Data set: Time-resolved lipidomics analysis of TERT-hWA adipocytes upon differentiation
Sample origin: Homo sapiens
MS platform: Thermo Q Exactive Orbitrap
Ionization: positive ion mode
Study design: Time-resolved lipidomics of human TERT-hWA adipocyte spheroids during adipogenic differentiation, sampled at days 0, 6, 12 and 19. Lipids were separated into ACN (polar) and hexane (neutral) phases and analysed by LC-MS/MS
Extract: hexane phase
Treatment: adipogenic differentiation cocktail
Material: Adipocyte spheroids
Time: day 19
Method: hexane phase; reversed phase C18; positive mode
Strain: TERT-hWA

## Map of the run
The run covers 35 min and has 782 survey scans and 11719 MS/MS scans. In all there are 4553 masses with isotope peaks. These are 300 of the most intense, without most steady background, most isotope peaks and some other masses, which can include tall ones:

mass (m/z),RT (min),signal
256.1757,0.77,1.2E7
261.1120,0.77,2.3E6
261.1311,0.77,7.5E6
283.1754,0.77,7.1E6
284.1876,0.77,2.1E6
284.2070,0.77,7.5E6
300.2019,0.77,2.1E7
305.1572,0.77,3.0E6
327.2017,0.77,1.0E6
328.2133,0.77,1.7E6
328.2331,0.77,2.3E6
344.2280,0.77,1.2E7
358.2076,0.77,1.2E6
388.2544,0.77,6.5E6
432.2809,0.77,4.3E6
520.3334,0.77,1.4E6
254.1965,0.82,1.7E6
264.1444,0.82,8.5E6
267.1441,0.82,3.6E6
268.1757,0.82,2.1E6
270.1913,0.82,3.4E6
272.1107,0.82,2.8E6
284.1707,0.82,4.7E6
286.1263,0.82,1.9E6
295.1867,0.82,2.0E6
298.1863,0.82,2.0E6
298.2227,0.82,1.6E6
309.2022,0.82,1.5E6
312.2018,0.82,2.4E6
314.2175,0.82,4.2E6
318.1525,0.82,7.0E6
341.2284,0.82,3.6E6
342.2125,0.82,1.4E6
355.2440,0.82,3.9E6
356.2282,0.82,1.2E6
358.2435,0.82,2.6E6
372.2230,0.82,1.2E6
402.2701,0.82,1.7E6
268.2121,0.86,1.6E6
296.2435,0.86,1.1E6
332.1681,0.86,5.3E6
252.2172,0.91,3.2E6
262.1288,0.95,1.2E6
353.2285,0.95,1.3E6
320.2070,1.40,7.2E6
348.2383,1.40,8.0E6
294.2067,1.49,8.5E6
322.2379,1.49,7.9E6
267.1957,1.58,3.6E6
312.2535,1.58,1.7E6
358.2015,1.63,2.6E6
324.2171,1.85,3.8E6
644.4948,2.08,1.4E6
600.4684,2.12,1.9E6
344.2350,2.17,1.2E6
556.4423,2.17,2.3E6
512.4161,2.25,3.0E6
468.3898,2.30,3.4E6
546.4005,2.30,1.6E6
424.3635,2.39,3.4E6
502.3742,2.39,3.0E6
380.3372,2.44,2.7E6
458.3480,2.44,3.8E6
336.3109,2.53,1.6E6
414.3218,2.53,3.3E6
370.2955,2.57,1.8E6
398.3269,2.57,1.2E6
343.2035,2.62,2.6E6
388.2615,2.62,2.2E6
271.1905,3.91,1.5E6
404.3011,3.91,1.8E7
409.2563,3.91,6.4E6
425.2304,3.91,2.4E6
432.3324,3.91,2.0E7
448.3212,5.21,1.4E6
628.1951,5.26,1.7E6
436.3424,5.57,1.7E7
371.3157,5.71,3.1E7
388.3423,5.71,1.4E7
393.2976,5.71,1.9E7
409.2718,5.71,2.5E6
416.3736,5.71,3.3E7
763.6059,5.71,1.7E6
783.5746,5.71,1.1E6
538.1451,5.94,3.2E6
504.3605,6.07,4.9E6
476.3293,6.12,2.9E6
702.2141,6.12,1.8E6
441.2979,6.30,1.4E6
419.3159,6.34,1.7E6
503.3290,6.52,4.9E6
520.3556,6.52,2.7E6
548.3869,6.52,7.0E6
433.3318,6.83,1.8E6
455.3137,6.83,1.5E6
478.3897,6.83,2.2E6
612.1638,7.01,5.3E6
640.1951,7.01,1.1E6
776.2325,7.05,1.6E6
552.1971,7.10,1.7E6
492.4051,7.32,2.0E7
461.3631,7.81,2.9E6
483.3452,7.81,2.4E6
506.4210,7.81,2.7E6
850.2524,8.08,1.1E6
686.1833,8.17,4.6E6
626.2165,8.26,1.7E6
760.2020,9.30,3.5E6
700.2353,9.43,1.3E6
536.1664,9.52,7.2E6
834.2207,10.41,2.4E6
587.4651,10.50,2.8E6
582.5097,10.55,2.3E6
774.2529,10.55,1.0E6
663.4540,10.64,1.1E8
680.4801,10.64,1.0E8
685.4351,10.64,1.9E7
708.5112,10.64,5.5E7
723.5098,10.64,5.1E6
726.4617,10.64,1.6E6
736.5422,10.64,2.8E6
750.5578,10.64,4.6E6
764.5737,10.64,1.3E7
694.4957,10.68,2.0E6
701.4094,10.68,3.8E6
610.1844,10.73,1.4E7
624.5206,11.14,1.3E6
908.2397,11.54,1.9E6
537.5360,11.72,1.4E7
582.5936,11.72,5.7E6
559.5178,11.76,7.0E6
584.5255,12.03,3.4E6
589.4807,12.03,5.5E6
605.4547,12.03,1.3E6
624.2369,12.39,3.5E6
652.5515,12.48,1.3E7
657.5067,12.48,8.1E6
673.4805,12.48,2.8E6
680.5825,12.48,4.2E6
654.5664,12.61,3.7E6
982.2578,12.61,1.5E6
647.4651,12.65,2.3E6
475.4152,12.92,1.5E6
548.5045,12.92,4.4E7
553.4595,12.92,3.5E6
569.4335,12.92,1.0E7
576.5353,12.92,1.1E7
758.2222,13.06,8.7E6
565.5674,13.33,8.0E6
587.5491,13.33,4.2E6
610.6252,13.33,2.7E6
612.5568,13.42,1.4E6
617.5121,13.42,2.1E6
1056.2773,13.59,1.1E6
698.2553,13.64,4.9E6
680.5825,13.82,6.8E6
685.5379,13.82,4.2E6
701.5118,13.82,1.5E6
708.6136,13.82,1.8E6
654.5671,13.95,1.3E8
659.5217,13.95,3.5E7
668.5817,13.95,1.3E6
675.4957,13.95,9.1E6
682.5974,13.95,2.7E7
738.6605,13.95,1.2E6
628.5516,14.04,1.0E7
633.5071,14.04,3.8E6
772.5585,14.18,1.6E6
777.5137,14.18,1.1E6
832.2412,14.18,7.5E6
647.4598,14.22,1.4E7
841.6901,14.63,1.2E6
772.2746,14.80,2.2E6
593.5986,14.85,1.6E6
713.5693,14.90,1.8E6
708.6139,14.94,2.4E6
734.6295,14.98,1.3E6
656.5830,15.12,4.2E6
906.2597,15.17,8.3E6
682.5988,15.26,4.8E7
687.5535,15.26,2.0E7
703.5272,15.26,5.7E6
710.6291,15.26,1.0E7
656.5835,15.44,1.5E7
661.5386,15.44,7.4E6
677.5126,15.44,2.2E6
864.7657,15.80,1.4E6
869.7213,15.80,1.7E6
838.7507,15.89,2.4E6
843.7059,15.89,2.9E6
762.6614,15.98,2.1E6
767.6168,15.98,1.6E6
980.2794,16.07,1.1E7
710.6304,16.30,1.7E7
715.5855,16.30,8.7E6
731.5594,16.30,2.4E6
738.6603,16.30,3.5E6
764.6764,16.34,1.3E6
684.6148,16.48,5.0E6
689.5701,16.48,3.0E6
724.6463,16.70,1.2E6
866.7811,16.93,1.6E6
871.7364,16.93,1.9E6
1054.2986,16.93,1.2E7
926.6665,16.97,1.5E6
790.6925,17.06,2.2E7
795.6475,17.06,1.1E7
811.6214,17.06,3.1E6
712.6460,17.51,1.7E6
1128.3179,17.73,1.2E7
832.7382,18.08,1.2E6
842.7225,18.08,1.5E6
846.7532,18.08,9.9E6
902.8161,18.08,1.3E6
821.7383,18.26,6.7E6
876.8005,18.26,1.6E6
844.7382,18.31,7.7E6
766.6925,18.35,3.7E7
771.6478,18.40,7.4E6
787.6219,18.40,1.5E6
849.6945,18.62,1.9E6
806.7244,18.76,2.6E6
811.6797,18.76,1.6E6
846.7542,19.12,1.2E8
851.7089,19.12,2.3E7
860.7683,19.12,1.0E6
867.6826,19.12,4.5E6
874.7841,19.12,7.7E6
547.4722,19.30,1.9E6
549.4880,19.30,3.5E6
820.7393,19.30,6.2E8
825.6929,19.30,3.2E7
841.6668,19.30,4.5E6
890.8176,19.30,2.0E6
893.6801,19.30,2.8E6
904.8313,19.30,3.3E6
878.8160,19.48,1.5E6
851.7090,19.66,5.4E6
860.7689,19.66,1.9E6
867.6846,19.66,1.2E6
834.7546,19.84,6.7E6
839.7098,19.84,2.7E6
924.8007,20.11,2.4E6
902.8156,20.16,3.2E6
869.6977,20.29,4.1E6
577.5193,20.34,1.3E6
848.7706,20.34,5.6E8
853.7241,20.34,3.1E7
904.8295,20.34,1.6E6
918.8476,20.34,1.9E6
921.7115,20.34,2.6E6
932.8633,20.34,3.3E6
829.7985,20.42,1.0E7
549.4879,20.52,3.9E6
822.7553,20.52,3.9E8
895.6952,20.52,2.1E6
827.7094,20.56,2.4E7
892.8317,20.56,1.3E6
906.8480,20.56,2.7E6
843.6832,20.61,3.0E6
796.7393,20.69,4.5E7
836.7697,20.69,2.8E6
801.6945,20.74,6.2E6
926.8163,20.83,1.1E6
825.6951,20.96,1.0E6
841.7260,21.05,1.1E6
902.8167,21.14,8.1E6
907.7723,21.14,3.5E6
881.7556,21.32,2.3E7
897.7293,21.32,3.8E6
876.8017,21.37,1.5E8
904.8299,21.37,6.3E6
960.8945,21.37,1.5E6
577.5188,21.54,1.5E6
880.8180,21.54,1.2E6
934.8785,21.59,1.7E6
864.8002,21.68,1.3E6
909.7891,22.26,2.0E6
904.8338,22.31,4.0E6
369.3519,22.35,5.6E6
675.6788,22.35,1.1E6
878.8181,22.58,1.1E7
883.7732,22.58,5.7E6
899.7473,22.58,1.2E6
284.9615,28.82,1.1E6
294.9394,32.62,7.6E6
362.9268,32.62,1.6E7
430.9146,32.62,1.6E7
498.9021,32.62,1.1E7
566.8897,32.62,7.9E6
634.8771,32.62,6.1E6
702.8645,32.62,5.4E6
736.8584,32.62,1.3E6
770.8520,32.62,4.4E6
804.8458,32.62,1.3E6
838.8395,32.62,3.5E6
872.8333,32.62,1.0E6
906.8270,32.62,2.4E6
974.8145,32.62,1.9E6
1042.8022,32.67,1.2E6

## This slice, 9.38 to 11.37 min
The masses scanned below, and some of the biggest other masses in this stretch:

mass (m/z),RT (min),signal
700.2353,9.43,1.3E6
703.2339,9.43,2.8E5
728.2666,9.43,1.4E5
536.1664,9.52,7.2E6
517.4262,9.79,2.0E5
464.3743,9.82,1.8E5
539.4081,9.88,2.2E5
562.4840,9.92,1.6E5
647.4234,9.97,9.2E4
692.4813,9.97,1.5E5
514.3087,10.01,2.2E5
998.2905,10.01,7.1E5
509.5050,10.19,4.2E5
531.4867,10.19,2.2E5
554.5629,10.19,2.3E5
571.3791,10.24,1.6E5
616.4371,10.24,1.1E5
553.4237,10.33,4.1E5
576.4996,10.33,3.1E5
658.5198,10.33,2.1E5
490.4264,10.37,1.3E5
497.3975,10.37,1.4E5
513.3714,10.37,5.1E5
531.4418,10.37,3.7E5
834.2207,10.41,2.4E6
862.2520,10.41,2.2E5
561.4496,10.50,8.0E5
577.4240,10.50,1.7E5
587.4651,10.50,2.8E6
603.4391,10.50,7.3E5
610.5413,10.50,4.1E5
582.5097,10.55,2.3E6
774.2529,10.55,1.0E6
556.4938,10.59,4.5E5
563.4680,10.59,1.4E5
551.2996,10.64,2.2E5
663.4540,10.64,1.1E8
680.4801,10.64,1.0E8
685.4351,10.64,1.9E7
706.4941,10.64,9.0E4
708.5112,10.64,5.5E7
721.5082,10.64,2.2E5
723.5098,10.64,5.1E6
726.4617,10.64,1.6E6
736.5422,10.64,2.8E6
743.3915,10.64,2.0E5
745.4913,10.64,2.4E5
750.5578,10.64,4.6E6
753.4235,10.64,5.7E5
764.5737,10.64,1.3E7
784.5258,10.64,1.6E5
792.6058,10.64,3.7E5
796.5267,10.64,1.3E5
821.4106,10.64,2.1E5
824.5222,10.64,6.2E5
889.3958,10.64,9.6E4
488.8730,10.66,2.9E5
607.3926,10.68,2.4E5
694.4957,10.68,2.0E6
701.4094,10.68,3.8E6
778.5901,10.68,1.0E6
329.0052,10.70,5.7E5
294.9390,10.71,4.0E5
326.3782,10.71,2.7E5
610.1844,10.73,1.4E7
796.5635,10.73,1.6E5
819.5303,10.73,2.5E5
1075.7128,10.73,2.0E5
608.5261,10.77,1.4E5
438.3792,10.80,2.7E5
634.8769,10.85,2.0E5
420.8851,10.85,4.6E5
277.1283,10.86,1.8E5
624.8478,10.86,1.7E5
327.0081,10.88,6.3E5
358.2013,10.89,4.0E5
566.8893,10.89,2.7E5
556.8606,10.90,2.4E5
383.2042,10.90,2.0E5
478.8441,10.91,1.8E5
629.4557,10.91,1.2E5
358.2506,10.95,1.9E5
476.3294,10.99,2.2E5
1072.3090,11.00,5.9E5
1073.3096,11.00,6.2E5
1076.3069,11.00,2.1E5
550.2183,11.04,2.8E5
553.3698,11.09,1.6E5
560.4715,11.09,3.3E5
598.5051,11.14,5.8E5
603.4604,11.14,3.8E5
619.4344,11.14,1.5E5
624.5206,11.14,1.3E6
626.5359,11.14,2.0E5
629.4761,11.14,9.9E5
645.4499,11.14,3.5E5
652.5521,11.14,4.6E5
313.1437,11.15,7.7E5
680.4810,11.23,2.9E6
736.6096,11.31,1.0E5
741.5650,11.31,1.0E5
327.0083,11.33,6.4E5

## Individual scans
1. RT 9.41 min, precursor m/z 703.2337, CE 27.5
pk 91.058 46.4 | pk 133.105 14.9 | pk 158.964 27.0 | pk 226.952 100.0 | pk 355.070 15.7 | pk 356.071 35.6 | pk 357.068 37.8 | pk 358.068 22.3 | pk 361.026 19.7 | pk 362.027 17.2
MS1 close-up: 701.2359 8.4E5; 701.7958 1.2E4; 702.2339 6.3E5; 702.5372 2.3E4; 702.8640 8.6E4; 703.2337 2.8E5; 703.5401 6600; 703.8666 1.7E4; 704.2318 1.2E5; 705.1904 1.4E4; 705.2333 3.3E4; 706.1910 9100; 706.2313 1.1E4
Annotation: Unknown.

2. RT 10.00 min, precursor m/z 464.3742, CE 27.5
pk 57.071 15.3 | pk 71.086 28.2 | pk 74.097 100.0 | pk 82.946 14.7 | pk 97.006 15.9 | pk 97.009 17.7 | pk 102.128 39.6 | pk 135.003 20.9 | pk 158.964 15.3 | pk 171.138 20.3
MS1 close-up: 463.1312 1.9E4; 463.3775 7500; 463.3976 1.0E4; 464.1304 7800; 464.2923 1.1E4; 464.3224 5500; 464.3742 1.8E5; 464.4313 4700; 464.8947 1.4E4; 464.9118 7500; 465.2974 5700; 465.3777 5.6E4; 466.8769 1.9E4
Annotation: Ion formula C28H50NO4+; adduct and structure open.
Peak assignments: 57.071: C4H9+ | 71.086: C5H11+ | 171.138: C10H19O2+

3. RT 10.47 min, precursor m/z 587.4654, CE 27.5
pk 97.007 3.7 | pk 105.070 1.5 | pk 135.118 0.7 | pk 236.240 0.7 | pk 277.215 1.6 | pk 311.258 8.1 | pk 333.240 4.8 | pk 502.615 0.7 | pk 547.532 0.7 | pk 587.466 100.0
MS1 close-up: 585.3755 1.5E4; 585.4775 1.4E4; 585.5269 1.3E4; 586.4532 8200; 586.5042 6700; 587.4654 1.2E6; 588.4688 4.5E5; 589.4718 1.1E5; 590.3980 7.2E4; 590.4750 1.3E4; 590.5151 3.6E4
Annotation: Ion C35H64NaO5+, likely [M+Na]+ of C35H64O5; structure open.
Peak assignments: 105.070: C8H9+ | 135.118: C10H15+ | 277.215: C16H30NaO2+ | 311.258: C19H35O3+ | 333.240: C19H34NaO3+ | 587.466: precursor

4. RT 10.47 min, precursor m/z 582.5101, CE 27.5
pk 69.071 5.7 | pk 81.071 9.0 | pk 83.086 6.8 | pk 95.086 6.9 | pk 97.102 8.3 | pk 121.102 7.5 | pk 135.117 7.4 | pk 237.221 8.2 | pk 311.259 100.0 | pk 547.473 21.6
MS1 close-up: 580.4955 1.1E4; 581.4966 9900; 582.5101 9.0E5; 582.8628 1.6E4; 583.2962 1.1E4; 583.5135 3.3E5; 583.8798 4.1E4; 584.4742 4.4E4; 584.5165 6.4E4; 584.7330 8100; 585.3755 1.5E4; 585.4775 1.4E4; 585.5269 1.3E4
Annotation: Appears at about the same time as scan 3, and together they fit one molecule, C35H64O5, as [M+Na]+ there and [M+NH4]+ here. The fragments point to diacylglycerol: DG 16:1_16:1, C35H64O5, [M+NH4]+. Double-bond positions are not determined.
Peak assignments: 69.071: C5H9+ | 81.071: C6H9+ | 83.086: C6H11+ | 95.086: C7H11+ | 97.102: C7H13+ | 121.102: C9H13+ | 135.117: C10H15+ | 237.221: C16H29O+ | 311.259: C19H35O3+ | 547.473: C35H63O4+ loss of H2O + NH3

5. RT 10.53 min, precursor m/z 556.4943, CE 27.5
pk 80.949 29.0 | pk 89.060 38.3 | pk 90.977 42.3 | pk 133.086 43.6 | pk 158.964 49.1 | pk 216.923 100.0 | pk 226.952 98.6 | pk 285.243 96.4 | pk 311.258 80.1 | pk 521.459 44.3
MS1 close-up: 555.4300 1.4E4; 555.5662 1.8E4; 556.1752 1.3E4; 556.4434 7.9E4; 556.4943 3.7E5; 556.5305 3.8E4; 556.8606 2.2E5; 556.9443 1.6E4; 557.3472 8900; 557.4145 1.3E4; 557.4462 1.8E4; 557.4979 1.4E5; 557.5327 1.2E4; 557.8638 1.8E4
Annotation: diacylglycerol; DG 14:0_16:1; C33H62O5; [M+NH4]+. Double-bond positions are not determined.
Peak assignments: 285.243: C17H33O3+ | 311.258: C19H35O3+ | 521.459: C33H61O4+ loss of H2O + NH3

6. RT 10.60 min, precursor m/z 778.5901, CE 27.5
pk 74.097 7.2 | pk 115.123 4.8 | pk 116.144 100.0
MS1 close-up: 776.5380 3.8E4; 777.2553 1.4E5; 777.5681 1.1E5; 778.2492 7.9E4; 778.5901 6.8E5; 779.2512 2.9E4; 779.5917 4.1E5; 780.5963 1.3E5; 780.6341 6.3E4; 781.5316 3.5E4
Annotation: Low-mass fragments fit 116.144 C7H18N+, 74.097 C4H12N+.

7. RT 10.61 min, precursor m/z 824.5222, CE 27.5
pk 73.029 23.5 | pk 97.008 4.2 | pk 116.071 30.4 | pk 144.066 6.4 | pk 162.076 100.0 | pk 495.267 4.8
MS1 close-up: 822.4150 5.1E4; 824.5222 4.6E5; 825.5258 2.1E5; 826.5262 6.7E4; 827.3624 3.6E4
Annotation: Low-mass fragments fit 144.066 C6H10NO3+, 116.071 C5H10NO2+, 73.029 C3H5O2+.

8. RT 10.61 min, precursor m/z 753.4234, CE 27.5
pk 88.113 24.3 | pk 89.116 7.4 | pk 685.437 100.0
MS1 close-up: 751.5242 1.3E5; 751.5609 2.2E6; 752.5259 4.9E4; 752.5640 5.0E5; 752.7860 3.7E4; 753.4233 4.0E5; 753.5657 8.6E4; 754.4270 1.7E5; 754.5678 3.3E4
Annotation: Low-mass fragments fit 88.113 C5H14N+. Tentative formulas, best first: C44H57N4O7+, score 0.09.

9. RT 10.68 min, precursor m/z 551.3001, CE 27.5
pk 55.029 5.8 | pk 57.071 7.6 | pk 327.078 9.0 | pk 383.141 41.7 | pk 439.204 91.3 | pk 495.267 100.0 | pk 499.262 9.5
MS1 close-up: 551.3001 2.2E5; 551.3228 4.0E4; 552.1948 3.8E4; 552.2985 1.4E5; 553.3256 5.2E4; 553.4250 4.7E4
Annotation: Low-mass fragments fit 55.029 C2H3N2+. Tentative formulas, best first: C32H40N4NaO3+, score 0.12.

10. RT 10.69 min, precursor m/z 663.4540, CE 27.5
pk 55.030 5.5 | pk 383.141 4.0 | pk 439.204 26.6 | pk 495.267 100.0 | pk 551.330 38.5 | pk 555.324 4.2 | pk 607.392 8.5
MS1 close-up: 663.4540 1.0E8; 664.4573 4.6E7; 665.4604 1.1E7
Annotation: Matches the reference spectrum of Tris(2,4-di-tert-butylphenyl)phosphate. Formula C42H63O4P, ion [M+H]+, structure CC(C)(C)c1ccc(OP(=O)(Oc2ccc(C(C)(C)C)cc2C(C)(C)C)Oc2ccc(C(C)(C)C)cc2C(C)(C)C)c(C(C)(C)C)c1. Regioisomers cannot be ruled out by MS2.
Peak assignments: 383.141: C22H24O4P+ | 439.204: C26H32O4P+ | 495.267: C30H40O4P+ | 551.330: C34H48O4P+ | 607.392: C38H56O4P+ loss of C4H8

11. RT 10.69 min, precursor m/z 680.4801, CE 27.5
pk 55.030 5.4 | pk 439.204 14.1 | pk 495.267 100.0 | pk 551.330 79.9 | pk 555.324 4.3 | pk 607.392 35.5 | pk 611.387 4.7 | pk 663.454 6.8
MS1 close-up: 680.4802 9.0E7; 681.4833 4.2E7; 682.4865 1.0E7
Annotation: Elutes with scan 10, and together they fit one molecule, C42H63O4P, as [M+H]+ there and [M+NH4]+ here. [M+NH4]+ of C42H63O4P; best candidate, uncertain: Tris(2,4-di-tert-butylphenyl)phosphate, CC(C)(C)c1ccc(OP(=O)(Oc2ccc(C(C)(C)C)cc2C(C)(C)C)Oc2ccc(C(C)(C)C)cc2C(C)(C)C)c(C(C)(C)C)c1.
Peak assignments: 439.204: C26H32O4P+ | 495.267: C30H40O4P+ | 551.330: C34H48O4P+ | 607.392: C38H56O4P+ loss of C4H11N | 663.454: C42H64O4P+ loss of NH3
Ranked candidates for C42H63O4P [M+NH4]+: Tris(2,4-di-tert-butylphenyl)phosphate, CC(C)(C)c1ccc(OP(=O)(Oc2ccc(C(C)(C)C)cc2C(C)(C)C)Oc2ccc(C(C)(C)C)cc2C(C)(C)C)c(C(C)(C)C)c1 64% | none of these 36%

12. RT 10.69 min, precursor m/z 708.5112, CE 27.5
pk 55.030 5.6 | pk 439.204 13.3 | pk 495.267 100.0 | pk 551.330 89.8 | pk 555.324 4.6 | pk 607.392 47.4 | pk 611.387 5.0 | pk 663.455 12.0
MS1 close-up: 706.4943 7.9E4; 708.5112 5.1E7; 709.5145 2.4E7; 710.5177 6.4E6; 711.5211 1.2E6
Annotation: Mass differences fit C2H7N to 663.455. Low-mass fragments fit 55.030 C2H3N2+. Tentative formulas, best first: C46H66N3O3+, score 0.50.

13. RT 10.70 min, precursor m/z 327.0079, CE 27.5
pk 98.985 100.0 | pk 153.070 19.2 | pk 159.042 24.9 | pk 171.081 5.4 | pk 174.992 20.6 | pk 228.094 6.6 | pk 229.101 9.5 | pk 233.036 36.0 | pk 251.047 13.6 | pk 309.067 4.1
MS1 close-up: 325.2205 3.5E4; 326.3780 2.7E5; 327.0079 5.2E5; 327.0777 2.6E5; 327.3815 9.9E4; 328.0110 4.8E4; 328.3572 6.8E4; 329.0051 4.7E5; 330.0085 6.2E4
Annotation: Best ion formula, uncertain: C9H19Cl3O4P+.

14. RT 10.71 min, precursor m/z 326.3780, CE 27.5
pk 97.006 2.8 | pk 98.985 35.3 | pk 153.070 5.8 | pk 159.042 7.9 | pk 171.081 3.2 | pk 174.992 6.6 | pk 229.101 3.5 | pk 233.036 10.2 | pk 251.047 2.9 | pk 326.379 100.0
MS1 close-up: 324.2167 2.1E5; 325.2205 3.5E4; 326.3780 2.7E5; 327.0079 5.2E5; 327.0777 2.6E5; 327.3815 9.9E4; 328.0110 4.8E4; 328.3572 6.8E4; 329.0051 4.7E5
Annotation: Best ion formula, uncertain: C22H48N+. The call may need more than this one scan.

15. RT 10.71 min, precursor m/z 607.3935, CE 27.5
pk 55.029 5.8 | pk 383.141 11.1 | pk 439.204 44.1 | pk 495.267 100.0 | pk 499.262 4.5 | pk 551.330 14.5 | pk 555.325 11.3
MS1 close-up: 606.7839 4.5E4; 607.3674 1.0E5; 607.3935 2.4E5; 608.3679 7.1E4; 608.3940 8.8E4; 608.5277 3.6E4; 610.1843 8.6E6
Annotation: Ion C38H56O4P+, likely [M+H]+ of C38H55O4P; structure open.
Peak assignments: 383.141: C22H24O4P+ | 439.204: C26H32O4P+ | 495.267: C30H40O4P+ | 551.330: C34H48O4P+ loss of C4H8
Ranked candidates for C38H55O4P [M+H]+: CC(C)(C)c1ccc(OP(=O)(Oc2ccc(C(C)(C)C)cc2C(C)(C)C)Oc2ccc(C(C)(C)C)cc2C(C)(C)C)cc1 (in silico) 16% | (2-tert-butylphenyl) bis(2,4-ditert-butylphenyl) phosphate, CC(C)(C)c1ccc(OP(=O)(Oc2ccccc2C(C)(C)C)Oc2ccc(C(C)(C)C)cc2C(C)(C)C)c(C(C)(C)C)c1 4% | none of these 80%

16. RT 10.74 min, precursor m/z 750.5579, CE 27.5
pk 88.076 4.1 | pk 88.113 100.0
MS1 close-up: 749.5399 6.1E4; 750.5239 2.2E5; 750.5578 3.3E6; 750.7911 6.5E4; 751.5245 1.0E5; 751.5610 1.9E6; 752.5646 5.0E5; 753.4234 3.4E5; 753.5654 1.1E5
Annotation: Tentative formulas, best first: C49H72N3O3+, score 0.51. If right, neutral C49H71N3O3, [M+H]+. Assuming C49H72N3O3+: peaks explained: 88.113 C5H14N+, 88.076 C4H10NO+.

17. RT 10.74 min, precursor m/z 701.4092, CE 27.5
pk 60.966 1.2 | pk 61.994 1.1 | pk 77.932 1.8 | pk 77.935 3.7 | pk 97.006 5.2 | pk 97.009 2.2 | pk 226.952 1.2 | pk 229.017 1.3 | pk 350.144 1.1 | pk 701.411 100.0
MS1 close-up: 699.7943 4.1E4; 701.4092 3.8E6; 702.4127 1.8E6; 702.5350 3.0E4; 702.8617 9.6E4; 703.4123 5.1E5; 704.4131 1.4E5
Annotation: Appears at about the same time as scan 10, and together they fit one molecule, C42H63O4P, as [M+H]+ there and [M+K]+ here. That would make the ion C42H63KO4P+.

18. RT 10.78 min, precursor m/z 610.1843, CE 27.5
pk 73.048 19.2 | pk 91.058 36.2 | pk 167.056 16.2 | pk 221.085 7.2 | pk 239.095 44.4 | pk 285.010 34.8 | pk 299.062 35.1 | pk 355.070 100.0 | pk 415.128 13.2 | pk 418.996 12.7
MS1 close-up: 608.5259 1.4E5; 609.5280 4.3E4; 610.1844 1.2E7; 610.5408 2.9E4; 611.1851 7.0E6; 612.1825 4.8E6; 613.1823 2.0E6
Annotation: Reads as siloxane background ion.

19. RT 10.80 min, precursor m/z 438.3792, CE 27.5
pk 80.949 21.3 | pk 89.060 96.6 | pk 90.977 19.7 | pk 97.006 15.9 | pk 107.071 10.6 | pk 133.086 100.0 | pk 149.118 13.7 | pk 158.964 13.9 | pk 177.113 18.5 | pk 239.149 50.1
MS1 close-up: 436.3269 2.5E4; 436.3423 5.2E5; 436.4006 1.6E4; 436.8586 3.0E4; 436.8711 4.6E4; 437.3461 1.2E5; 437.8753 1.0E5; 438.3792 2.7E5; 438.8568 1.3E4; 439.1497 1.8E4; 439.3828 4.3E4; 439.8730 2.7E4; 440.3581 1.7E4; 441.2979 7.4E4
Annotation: Ion C23H52NO6+, likely [M+NH4]+ of C23H48O6; structure open.
Peak assignments: 107.071: C4H11O3+ | 149.118: C7H17O3+ | 239.149: C10H23O6+

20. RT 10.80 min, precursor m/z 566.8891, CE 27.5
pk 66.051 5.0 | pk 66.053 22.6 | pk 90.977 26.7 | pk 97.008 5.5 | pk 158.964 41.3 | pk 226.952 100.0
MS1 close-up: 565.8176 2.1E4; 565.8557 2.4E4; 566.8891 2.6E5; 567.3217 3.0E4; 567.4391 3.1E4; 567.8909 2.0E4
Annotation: Reads as salt cluster ion.

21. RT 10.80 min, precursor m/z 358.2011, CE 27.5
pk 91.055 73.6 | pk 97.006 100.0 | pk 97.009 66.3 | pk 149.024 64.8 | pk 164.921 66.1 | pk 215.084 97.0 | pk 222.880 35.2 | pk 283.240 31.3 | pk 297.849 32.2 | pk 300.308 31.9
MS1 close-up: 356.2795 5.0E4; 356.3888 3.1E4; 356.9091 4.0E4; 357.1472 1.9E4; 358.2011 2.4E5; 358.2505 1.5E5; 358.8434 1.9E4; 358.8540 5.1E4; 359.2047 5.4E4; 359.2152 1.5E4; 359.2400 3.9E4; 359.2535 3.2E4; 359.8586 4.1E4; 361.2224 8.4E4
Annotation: Low-mass fragments fit 91.055 C7H7+. Commonly read as 91.055 (benzyl or tropylium), though other structures fit.

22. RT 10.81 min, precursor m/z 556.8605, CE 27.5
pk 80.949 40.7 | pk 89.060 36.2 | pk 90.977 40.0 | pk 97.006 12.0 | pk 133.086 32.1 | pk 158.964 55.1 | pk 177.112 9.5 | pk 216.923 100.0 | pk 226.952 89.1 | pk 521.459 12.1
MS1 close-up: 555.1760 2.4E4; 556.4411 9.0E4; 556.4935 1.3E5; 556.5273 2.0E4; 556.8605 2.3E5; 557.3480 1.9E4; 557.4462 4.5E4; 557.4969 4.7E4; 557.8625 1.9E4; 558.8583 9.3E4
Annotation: Reads as inorganic or metal-containing ion. The spectrum may be mixed.

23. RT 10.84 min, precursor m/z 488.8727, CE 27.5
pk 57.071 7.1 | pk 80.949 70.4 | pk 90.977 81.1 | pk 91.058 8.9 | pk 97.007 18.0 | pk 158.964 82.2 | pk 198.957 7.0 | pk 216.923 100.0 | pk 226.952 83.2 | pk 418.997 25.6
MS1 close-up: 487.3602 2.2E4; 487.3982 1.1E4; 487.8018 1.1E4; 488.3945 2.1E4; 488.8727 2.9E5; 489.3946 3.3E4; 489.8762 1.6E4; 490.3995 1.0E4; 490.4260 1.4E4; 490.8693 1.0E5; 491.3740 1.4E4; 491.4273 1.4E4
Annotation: Reads as inorganic or metal-containing ion.

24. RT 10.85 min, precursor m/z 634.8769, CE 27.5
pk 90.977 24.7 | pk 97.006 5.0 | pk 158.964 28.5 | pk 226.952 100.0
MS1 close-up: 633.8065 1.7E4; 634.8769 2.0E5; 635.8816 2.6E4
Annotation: Reads as salt cluster ion.

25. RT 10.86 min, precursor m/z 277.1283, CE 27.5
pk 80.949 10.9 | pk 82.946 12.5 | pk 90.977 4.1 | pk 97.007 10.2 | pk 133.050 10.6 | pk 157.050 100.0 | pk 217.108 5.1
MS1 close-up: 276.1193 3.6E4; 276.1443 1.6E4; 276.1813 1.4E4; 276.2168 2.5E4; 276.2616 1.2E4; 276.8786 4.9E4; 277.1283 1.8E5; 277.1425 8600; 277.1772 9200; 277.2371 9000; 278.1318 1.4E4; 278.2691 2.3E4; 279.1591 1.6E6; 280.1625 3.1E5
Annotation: [M+H]+ of C12H20O7, probably Triethyl citrate, CCOC(=O)CC(O)(CC(=O)OCC)C(=O)OCC.
Peak assignments: 133.050: C5H9O4+ | 157.050: C7H9O4+ | 217.108: C10H17O5+ loss of C2H4O2
Ranked candidates for C12H20O7 [M+H]+: Triethyl citrate, CCOC(=O)CC(O)(CC(=O)OCC)C(=O)OCC 87% | none of these 13%

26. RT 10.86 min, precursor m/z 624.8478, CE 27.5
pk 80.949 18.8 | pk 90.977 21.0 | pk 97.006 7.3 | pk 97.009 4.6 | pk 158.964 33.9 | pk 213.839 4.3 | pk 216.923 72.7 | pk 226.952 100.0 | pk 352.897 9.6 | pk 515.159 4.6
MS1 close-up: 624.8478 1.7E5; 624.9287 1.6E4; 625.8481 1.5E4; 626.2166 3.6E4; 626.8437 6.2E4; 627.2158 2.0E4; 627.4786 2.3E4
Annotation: Reads as inorganic or metal-containing ion.

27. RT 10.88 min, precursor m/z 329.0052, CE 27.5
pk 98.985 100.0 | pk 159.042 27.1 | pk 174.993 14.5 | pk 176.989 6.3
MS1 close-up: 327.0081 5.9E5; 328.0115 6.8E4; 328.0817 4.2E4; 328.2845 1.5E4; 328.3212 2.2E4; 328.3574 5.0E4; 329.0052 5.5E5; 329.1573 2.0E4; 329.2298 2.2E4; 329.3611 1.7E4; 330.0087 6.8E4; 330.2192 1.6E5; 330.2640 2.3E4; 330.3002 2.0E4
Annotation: Best ion formula, uncertain: C9H19Cl3O4P+. The selected precursor is its M+2 isotope peak.

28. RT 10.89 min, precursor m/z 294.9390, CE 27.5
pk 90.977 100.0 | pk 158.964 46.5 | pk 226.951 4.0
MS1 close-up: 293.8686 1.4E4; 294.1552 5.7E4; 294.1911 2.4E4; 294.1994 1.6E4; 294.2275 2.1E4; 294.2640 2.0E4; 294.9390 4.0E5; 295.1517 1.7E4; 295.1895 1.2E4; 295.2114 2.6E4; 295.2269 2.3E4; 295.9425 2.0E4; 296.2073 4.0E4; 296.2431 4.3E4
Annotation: Reads as salt cluster ion.

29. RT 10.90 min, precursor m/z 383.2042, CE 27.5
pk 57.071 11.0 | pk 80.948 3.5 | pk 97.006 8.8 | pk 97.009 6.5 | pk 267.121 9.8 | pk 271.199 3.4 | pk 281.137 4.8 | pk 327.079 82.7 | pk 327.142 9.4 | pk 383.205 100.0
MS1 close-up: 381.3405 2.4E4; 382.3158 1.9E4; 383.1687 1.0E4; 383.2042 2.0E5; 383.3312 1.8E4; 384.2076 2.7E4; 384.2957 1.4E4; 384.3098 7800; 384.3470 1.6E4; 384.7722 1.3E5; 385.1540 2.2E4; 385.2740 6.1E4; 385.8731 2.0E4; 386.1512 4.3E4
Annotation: Ion formula C18H32NaO7+; adduct and structure open.

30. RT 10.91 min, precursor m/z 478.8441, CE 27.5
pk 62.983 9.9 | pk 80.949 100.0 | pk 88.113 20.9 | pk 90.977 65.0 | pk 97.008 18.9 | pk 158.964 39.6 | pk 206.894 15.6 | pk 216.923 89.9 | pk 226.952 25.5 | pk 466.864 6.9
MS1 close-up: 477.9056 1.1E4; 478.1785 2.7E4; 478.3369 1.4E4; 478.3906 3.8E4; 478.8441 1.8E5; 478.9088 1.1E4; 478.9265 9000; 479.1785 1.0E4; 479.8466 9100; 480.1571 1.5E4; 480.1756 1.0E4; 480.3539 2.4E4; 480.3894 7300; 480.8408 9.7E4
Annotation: Reads as inorganic or metal-containing ion.

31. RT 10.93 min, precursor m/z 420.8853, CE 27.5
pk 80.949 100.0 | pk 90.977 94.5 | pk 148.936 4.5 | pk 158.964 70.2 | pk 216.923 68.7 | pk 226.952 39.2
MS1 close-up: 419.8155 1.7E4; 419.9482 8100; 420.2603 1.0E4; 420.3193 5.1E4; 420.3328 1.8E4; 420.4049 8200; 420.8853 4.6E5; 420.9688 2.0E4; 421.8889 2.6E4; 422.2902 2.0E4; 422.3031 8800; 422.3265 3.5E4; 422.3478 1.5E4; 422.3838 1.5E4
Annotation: Reads as inorganic or metal-containing ion.

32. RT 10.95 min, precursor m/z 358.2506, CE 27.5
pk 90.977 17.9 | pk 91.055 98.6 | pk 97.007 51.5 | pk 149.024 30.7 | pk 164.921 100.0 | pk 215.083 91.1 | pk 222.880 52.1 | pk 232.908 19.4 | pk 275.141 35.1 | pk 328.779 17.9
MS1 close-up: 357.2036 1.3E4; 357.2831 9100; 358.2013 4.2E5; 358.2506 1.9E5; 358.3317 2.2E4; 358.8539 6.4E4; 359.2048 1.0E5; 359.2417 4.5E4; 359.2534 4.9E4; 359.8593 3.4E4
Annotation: Low-mass fragments fit 91.055 C7H7+. Commonly read as 91.055 (benzyl or tropylium), though other structures fit. The spectrum may be mixed.

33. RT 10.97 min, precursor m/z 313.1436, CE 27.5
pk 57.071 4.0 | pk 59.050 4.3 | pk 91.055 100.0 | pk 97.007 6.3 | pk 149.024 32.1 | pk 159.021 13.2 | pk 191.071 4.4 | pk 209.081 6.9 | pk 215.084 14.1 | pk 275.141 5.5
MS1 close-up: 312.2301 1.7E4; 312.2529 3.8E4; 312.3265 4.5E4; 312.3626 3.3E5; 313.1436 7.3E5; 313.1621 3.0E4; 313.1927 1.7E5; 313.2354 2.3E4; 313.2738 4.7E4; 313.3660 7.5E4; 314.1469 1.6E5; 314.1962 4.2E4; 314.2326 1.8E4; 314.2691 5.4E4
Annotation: [M+H]+ of C19H20O4; probably Benzyl butyl phthalate, CCCCOC(=O)c1ccccc1C(=O)OCc1ccccc1 or a near isomer. Likely class: Benzene and substituted derivatives.
Peak assignments: 57.071: C4H9+ | 59.050: C3H7O+ | 91.055: C7H7+ | 149.024: C8H5O3+ | 191.071: C11H11O3+ | 209.081: C11H13O4+

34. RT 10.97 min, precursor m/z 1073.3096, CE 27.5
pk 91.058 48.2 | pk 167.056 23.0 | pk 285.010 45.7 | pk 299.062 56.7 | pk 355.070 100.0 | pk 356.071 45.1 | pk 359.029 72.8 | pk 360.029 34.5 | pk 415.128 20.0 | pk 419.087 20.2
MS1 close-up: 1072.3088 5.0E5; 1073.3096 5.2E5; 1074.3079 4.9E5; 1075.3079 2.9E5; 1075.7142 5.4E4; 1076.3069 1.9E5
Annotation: Reads as siloxane background ion.

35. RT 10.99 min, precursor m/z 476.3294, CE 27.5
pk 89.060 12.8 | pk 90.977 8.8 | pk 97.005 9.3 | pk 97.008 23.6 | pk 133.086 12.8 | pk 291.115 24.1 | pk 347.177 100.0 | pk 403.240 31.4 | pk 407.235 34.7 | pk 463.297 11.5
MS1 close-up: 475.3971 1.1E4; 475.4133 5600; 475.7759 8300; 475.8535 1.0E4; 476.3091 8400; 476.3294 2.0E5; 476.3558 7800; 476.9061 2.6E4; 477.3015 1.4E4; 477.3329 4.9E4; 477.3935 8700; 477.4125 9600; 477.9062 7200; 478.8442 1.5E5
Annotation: Best ion formula, uncertain: C28H47NO3P+.

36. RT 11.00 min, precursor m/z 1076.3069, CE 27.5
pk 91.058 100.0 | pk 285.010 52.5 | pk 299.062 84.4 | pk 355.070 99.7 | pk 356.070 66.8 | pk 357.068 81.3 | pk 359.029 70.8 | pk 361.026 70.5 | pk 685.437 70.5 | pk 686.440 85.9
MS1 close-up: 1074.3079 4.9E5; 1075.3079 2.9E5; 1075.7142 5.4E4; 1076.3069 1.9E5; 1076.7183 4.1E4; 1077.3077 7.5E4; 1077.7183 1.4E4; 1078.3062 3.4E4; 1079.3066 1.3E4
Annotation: No confident match or formula.

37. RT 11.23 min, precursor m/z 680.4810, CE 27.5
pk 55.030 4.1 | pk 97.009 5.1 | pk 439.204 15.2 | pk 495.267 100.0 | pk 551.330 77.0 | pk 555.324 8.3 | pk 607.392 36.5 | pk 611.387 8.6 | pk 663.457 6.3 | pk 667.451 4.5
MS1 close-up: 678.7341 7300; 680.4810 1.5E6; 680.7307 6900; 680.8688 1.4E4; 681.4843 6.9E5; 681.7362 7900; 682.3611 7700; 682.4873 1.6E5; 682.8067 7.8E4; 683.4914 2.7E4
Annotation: [M+NH4]+ of C42H63O4P; best candidate, uncertain: Tris(2,4-di-tert-butylphenyl)phosphate, CC(C)(C)c1ccc(OP(=O)(Oc2ccc(C(C)(C)C)cc2C(C)(C)C)Oc2ccc(C(C)(C)C)cc2C(C)(C)C)c(C(C)(C)C)c1.
Peak assignments: 439.204: C26H32O4P+ | 495.267: C30H40O4P+ | 551.330: C34H48O4P+ | 607.392: C38H56O4P+ loss of C4H11N | 663.457: C42H64O4P+ loss of NH3
Ranked candidates for C42H63O4P [M+NH4]+: Tris(2,4-di-tert-butylphenyl)phosphate, CC(C)(C)c1ccc(OP(=O)(Oc2ccc(C(C)(C)C)cc2C(C)(C)C)Oc2ccc(C(C)(C)C)cc2C(C)(C)C)c(C(C)(C)C)c1 64% | none of these 36%

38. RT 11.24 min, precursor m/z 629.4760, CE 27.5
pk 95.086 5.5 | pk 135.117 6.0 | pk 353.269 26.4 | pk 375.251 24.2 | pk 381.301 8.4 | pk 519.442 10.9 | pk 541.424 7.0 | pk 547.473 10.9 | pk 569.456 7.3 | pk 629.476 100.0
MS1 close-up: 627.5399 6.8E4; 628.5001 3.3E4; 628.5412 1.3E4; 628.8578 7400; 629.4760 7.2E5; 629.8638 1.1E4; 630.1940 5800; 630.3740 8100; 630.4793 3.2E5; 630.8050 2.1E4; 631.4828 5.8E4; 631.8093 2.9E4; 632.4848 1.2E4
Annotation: Best ion formula, uncertain: C37H66NaO6+.
Peak assignments: 95.086: C7H11+ | 135.117: C10H15+ | 381.301: C23H41O4+ | 541.424: C33H58NaO4+ loss of C4H8O2 | 569.456: C35H62NaO4+ loss of C2H4O2 | 629.476: precursor

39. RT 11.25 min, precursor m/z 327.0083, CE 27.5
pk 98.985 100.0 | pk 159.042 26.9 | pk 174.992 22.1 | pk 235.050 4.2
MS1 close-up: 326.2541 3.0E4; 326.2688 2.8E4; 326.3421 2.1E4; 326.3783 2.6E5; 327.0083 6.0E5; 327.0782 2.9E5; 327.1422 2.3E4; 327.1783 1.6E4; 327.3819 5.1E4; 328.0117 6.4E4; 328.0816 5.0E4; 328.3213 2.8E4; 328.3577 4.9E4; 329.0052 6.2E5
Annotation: Best ion formula, uncertain: C9H19Cl3O4P+.

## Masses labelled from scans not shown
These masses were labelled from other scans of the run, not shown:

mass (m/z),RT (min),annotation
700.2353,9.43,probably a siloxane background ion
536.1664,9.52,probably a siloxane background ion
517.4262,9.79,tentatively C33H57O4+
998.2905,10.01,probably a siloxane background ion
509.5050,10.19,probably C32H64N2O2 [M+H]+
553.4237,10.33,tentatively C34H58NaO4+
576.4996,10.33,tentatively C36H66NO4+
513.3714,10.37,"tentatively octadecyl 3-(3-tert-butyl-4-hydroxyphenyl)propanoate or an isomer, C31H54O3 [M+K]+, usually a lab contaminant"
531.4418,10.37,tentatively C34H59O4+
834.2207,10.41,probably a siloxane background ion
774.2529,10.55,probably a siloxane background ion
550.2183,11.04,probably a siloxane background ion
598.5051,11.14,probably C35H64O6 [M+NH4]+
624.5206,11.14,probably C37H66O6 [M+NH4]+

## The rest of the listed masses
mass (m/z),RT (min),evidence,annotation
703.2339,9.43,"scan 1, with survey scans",probably an isotope peak of 700.2353
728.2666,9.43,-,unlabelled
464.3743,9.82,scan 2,C28H50NO4+
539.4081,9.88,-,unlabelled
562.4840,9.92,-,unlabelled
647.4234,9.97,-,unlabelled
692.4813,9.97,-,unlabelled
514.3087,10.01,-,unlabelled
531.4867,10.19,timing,probably [M+Na]+ of the molecule that gives 509.5050 (C32H64N2O2)
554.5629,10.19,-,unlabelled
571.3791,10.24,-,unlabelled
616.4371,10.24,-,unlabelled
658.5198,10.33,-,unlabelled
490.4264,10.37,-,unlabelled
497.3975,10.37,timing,"probably [M+Na]+ of the molecule that gives 513.3714 (C31H54O3), usually a lab contaminant"
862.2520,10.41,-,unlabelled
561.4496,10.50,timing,probably [M+Na]+ of the molecule that gives 556.4938 (DG 14:0_16:1)
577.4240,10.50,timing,probably [M+K]+ of the molecule that gives 556.4938 (DG 14:0_16:1)
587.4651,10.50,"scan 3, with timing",probably [M+Na]+ of the molecule that gives 582.5097 (DG 16:1_16:1)
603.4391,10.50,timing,probably [M+K]+ of the molecule that gives 582.5097 (DG 16:1_16:1)
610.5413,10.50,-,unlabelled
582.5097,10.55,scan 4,"DG 16:1_16:1, C35H64O5 [M+NH4]+"
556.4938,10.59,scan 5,"DG 14:0_16:1, C33H62O5 [M+NH4]+"
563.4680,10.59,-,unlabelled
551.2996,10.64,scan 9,unlabelled
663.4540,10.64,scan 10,"putatively Tris(2,4-di-tert-butylphenyl)phosphate, C42H63O4P [M+H]+, usually a lab contaminant"
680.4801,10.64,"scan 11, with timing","probably [M+NH4]+ of the molecule that gives 663.4540 (putatively Tris(2,4-di-tert-butylphenyl)phosphate), usually a lab contaminant"
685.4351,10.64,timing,"probably [M+Na]+ of the molecule that gives 663.4540 (putatively Tris(2,4-di-tert-butylphenyl)phosphate), usually a lab contaminant"
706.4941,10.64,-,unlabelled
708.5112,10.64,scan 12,unlabelled
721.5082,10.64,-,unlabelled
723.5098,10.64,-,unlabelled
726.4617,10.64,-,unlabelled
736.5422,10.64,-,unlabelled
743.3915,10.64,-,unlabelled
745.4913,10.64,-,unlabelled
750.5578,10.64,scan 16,unlabelled
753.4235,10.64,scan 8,unlabelled
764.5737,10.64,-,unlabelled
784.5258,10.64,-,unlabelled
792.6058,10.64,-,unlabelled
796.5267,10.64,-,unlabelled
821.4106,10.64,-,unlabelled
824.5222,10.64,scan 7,unlabelled
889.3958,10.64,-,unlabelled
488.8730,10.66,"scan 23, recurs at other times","probably an inorganic or metal-containing ion (perhaps background, or a peak's tail)"
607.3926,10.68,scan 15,probably C38H55O4P [M+H]+
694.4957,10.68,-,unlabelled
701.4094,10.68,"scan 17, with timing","probably [M+K]+ of the molecule that gives 663.4540 (putatively Tris(2,4-di-tert-butylphenyl)phosphate), usually a lab contaminant"
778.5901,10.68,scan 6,unlabelled
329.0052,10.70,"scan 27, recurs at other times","perhaps an isotope peak of C9H19Cl3O4P+ (perhaps background, or a peak's tail)"
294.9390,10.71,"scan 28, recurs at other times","probably a salt cluster ion (perhaps background, or a peak's tail)"
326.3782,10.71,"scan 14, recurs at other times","tentatively C22H48N+ (perhaps background, or a peak's tail)"
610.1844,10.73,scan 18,probably a siloxane background ion
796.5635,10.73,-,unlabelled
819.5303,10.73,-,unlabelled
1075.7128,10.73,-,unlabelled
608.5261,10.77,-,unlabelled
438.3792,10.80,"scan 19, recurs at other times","probably C23H48O6 [M+NH4]+ (perhaps background, or a peak's tail)"
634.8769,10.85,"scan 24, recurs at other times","probably a salt cluster ion (perhaps background, or a peak's tail)"
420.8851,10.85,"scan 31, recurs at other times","probably an inorganic or metal-containing ion (perhaps background, or a peak's tail)"
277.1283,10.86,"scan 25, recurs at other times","likely Triethyl citrate, C12H20O7 [M+H]+, usually a lab contaminant (perhaps background, or a peak's tail)"
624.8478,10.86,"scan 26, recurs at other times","probably an inorganic or metal-containing ion (perhaps background, or a peak's tail)"
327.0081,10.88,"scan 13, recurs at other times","tentatively C9H19Cl3O4P+ (perhaps background, or a peak's tail)"
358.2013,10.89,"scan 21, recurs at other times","unlabelled (perhaps background, or a peak's tail)"
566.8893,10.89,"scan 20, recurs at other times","probably a salt cluster ion (perhaps background, or a peak's tail)"
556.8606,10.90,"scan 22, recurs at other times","probably an inorganic or metal-containing ion (perhaps background, or a peak's tail)"
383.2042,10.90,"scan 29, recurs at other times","probably C18H32NaO7+ (perhaps background, or a peak's tail)"
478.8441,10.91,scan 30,probably an inorganic or metal-containing ion
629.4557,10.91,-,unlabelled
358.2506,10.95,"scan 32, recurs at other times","unlabelled (perhaps background, or a peak's tail)"
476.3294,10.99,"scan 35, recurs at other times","tentatively C28H47NO3P+ (perhaps background, or a peak's tail)"
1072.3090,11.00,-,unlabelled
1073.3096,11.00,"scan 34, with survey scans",probably an isotope peak of 1072.3090
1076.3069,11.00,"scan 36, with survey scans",probably an isotope peak of 1075.3079
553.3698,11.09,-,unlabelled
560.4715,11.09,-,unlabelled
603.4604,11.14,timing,probably [M+Na]+ of the molecule that gives 598.5051 (C35H64O6)
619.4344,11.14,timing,probably [M+K]+ of the molecule that gives 598.5051 (C35H64O6)
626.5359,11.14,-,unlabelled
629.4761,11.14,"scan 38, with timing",probably [M+Na]+ of the molecule that gives 624.5206 (C37H66O6)
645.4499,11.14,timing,probably [M+K]+ of the molecule that gives 624.5206 (C37H66O6)
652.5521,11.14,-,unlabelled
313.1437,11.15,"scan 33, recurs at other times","likely Benzyl butyl phthalate or an isomer, C19H20O4 [M+H]+, usually a lab contaminant (perhaps background, or a peak's tail)"
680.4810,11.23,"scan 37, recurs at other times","tentatively Tris(2,4-di-tert-butylphenyl)phosphate, C42H63O4P [M+NH4]+, usually a lab contaminant (perhaps background, or a peak's tail)"
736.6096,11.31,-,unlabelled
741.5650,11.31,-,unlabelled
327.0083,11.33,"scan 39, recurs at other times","tentatively C9H19Cl3O4P+ (perhaps background, or a peak's tail)"

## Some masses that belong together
- At 10.19 min, 2 masses probably come from one molecule, C32H64N2O2: 509.5050 [M+H]+ and 531.4867 [M+Na]+.
- At 10.37 min, 2 masses probably come from one molecule, tentatively octadecyl 3-(3-tert-butyl-4-hydroxyphenyl)propanoate or an isomer (C31H54O3), usually a lab contaminant: 513.3714 [M+K]+ and 497.3975 [M+Na]+.
- At 10.55 min, 3 masses probably come from one molecule, DG 16:1_16:1 (C35H64O5): 582.5097 [M+NH4]+, 587.4651 [M+Na]+ and 603.4391 [M+K]+.
- At 10.59 min, 3 masses probably come from one molecule, DG 14:0_16:1 (C33H62O5): 556.4938 [M+NH4]+, 561.4496 [M+Na]+ and 577.4240 [M+K]+.
- At 10.64 min, 4 masses probably come from one molecule, putatively Tris(2,4-di-tert-butylphenyl)phosphate (C42H63O4P), usually a lab contaminant: 663.4540 [M+H]+, 685.4351 [M+Na]+, 680.4801 [M+NH4]+ and 701.4094 [M+K]+.
- At 11.14 min, 3 masses probably come from one molecule, C37H66O6: 624.5206 [M+NH4]+, 629.4761 [M+Na]+ and 645.4499 [M+K]+.
- At 11.14 min, 3 masses probably come from one molecule, C35H64O6: 598.5051 [M+NH4]+, 603.4604 [M+Na]+ and 619.4344 [M+K]+.